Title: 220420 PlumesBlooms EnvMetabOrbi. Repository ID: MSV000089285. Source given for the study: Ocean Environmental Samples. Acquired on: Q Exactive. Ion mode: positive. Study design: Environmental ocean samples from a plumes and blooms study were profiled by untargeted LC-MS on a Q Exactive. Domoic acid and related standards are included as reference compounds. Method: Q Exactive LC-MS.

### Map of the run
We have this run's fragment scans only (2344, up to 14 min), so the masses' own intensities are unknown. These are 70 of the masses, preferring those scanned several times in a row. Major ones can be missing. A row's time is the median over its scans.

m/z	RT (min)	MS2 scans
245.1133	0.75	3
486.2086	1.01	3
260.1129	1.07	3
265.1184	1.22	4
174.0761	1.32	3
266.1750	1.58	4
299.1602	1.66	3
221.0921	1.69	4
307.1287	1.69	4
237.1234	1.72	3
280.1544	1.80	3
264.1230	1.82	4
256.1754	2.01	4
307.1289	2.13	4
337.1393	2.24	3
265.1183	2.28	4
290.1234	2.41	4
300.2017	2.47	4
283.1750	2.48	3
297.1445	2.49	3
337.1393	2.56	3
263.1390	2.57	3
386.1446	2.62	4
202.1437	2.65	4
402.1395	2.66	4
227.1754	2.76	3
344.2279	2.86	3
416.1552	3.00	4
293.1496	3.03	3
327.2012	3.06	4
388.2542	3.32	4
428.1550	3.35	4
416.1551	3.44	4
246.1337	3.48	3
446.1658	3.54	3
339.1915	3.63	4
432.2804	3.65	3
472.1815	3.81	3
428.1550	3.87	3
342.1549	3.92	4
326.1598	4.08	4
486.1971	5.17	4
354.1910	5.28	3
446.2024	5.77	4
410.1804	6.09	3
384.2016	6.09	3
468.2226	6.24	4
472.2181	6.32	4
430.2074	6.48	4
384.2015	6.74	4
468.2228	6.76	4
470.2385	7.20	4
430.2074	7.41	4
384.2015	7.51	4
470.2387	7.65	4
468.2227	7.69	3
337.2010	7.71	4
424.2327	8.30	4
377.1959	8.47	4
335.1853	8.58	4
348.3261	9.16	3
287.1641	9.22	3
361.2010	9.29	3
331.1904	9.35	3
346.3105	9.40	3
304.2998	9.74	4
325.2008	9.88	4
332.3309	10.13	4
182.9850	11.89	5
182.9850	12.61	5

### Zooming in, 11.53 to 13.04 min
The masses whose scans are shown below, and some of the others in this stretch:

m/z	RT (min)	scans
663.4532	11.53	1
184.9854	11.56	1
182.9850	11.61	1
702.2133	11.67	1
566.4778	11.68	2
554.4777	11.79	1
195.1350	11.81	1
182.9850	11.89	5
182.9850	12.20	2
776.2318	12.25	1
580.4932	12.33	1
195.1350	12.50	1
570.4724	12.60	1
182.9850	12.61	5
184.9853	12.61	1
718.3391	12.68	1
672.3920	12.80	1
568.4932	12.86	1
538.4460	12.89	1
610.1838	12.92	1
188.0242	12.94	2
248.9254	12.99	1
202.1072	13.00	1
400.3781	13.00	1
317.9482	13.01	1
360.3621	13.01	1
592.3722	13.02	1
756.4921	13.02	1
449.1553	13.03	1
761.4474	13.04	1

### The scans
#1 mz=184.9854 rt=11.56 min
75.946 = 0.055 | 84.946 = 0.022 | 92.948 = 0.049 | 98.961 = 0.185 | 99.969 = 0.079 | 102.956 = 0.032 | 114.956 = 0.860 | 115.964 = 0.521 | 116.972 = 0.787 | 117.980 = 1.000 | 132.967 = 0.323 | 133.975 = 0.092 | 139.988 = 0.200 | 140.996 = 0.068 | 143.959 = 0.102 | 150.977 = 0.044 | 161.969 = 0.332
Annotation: Reads as inorganic or metal-containing ion. Confidence 0.80.

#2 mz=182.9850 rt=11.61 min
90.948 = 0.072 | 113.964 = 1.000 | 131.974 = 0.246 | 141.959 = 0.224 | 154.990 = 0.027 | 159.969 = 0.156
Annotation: Reads as inorganic or metal-containing ion. Confidence 0.80.

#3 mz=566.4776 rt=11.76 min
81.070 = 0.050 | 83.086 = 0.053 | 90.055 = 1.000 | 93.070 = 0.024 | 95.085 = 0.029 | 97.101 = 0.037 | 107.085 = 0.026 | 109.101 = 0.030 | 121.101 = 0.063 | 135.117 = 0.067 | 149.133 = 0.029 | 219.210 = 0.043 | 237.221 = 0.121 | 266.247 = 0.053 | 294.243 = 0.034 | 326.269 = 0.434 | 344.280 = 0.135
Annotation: Composition C34H64NO5+; not identified further. Confidence 0.99. Likely class: Carboxylic acids and derivatives.
Assigned peaks:
  81.070: C6H9+
  83.086: C6H11+
  90.055: C3H8NO2+
  121.101: C9H13+
  135.117: C10H15+
  219.210: C16H27+
  237.221: C16H29O+
  266.247: C17H32NO+
  326.269: C19H36NO3+
  344.280: C19H38NO4+

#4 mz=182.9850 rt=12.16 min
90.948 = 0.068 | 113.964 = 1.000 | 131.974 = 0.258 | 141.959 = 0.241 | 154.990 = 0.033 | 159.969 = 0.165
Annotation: Reads as inorganic or metal-containing ion. Confidence 0.80.

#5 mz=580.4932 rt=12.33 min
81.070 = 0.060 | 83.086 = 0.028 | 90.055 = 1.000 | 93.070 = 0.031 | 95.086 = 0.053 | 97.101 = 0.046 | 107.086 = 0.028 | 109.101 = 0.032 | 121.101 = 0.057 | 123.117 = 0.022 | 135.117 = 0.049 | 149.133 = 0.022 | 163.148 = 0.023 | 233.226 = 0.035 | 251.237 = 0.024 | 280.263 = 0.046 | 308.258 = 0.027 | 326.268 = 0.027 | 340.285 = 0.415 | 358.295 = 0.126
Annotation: Composition C35H66NO5+; not identified further. Confidence 1.00.
Assigned peaks:
  81.070: C6H9+
  90.055: C3H8NO2+
  95.086: C7H11+
  97.101: C7H13+
  121.101: C9H13+
  135.117: C10H15+
  280.263: C18H34NO+
  340.285: C20H38NO3+
  358.295: C20H40NO4+

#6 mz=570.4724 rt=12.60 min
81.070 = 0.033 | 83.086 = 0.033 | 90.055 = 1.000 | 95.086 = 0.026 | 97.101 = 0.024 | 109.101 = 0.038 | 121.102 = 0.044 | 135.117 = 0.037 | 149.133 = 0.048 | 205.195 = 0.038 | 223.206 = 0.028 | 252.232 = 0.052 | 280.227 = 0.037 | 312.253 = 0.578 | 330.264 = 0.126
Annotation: Composition C33H64NO6+; not identified further. Confidence 0.96. Likely class: Carboxylic acids and derivatives.
Assigned peaks:
  90.055: C3H8NO2+
  121.102: C9H13+
  149.133: C11H17+
  252.232: C16H30NO+
  312.253: C18H34NO3+
  330.264: C18H36NO4+

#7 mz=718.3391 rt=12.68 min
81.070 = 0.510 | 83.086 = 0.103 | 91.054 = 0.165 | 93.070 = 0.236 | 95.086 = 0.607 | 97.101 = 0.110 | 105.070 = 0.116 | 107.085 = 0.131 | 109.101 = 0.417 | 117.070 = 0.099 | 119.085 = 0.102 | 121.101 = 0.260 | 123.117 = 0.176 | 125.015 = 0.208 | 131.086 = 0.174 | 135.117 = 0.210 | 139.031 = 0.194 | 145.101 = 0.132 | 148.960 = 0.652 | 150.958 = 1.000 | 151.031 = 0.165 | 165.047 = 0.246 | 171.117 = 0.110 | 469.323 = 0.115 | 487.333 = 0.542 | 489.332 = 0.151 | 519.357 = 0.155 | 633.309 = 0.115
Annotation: Low-mass fragments fit 171.117 C13H15+, 145.101 C11H13+, 135.117 C10H15+, 131.086 C10H11+, 123.117 C9H15+, 121.101 C9H13+, 119.085 C9H11+, 117.070 C9H9+, 109.101 C8H13+, 107.085 C8H11+, 105.070 C8H9+, 97.101 C7H13+, 95.086 C7H11+, 93.070 C7H9+, 91.054 C7H7+, 83.086 C6H11+, 81.070 C6H9+. Commonly read as 91.054 (benzyl or tropylium), though other structures fit.

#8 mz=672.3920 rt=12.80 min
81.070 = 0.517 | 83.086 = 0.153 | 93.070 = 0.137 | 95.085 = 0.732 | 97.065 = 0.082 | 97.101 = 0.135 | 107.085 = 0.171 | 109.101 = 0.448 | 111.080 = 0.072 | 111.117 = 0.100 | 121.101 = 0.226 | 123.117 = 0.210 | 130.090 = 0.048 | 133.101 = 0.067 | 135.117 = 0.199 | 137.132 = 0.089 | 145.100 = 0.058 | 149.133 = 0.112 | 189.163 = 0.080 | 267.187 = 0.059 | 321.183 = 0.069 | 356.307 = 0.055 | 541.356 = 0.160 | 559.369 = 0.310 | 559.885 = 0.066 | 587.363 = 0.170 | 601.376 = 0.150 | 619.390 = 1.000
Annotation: Low-mass fragments fit 149.133 C11H17+, 137.132 C10H17+, 135.117 C10H15+, 133.101 C10H13+, 123.117 C9H15+, 121.101 C9H13+, 111.117 C8H15+, 111.080 C7H11O+, 109.101 C8H13+, 107.085 C8H11+, 97.101 C7H13+, 97.065 C6H9O+, 95.085 C7H11+, 93.070 C7H9+, 83.086 C6H11+, 81.070 C6H9+.

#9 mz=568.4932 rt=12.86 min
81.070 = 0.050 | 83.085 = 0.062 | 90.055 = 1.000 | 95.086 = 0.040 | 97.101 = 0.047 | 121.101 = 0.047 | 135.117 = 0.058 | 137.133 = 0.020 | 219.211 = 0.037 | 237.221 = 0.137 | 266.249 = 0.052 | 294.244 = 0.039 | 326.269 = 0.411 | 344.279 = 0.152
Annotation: Likely formula C34H65NO5 ([M+H]+, ion C34H66NO5+). Confidence 1.00. Likely class: Carboxylic acids and derivatives.
Ranked candidates for C34H65NO5 [M+H]+:
  COC(=O)CNC(=O)CC(CCCCCCCCCCC(C)C)OC(=O)CCCCCCCCCCCC(C)C (in silico), p=0.08
  CCCCCCCCCCCCCC(CC(=O)NCC(=O)OC)OC(=O)CCCCCCCCCCCC(C)C (in silico), p=0.07
  other, p=0.85
Assigned peaks:
  81.070: C6H9+
  83.085: C6H11+
  90.055: C3H8NO2+
  97.101: C7H13+
  121.101: C9H13+
  135.117: C10H15+
  237.221: C16H29O+
  326.269: C19H36NO3+
  344.279: C19H38NO4+

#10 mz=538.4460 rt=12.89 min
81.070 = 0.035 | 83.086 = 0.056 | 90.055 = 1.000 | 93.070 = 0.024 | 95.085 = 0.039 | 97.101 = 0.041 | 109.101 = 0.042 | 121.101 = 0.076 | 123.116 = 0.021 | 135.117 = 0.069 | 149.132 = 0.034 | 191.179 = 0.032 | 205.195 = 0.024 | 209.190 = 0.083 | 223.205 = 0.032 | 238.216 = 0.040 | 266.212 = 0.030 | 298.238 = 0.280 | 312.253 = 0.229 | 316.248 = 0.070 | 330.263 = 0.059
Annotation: Composition C32H60NO5+; not identified further. Confidence 0.98. Likely class: Carboxylic acids and derivatives.
Assigned peaks:
  83.086: C6H11+
  90.055: C3H8NO2+
  97.101: C7H13+
  109.101: C8H13+
  121.101: C9H13+
  135.117: C10H15+
  209.190: C14H25O+
  238.216: C15H28NO+
  298.238: C17H32NO3+
  312.253: C18H34NO3+
  316.248: C17H34NO4+
  330.263: C18H36NO4+

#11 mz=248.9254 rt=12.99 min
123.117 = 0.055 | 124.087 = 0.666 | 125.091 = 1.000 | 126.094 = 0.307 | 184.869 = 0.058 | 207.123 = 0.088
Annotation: Not annotated.

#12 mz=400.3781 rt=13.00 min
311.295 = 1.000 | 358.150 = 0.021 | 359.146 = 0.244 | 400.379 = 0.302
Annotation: Likely formula C24H50NO3 ([M]+, ion C24H50NO3+). Confidence 0.81.
Ranked candidates for C24H50NO3 [M]+:
  2-hydroxyethyl-dimethyl-(2-octadecanoyloxyethyl)azanium, CCCCCCCCCCCCCCCCCC(=O)OCC[N+](C)(C)CCO, p=0.49
  other, p=0.51
Assigned peaks:
  311.295: C20H39O2+
  400.379: precursor

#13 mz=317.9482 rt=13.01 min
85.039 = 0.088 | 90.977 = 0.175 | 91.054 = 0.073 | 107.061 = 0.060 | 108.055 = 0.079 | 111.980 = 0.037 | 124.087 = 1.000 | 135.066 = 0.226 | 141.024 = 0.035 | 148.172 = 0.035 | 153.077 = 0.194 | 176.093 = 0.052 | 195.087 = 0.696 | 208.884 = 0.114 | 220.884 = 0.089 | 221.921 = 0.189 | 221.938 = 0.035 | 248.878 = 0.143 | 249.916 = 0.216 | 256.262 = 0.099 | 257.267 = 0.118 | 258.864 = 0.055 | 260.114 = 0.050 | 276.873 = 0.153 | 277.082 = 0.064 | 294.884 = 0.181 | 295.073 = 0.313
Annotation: Low-mass fragments fit 108.055 C5H6N3+, 107.061 C6H7N2+, 91.054 C7H7+, 85.039 C3H5N2O+.

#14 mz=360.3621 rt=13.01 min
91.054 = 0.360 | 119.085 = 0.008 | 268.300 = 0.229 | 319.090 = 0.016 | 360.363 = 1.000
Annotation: [M]+ of C25H46N: Cetalkonium, CCCCCCCCCCCCCCCC[N+](C)(C)Cc1ccccc1, or an isomer much like it. Confidence 0.95. Likely class: Benzene and substituted derivatives.
Assigned peaks:
  91.054: C7H7+
  268.300: C18H38N+
  360.363: precursor

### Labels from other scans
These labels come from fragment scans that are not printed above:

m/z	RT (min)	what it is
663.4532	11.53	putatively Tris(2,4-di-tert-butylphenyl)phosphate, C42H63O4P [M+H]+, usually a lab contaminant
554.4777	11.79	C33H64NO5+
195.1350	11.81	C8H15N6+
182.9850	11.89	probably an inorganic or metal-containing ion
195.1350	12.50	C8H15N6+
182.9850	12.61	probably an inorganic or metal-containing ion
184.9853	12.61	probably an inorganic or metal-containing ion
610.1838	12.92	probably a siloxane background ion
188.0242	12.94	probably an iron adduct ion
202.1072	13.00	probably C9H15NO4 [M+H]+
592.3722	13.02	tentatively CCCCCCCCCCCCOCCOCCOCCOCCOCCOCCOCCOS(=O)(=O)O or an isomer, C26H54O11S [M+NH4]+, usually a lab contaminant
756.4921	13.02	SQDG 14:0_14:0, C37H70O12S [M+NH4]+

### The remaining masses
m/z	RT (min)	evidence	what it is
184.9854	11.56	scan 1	probably an inorganic or metal-containing ion
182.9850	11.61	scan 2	probably an inorganic or metal-containing ion
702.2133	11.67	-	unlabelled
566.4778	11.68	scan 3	C34H64NO5+
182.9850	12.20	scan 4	probably an inorganic or metal-containing ion
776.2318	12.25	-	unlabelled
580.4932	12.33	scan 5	C35H66NO5+
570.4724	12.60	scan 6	C33H64NO6+
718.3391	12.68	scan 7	unlabelled
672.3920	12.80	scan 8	unlabelled
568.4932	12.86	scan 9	probably C34H65NO5 [M+H]+
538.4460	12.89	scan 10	C32H60NO5+
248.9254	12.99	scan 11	unlabelled
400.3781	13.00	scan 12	probably C24H50NO3 [M]+
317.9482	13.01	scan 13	unlabelled
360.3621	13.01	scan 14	Cetalkonium or an isomer, C25H46N [M]+, usually a lab contaminant
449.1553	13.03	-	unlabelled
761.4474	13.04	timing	probably [M+Na]+ of the molecule that gives 756.4921 (SQDG 14:0_14:0)

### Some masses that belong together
- At 13.02 min, 2 masses probably come from one molecule, SQDG 14:0_14:0 (C37H70O12S): 756.4921 [M+NH4]+ and 761.4474 [M+Na]+.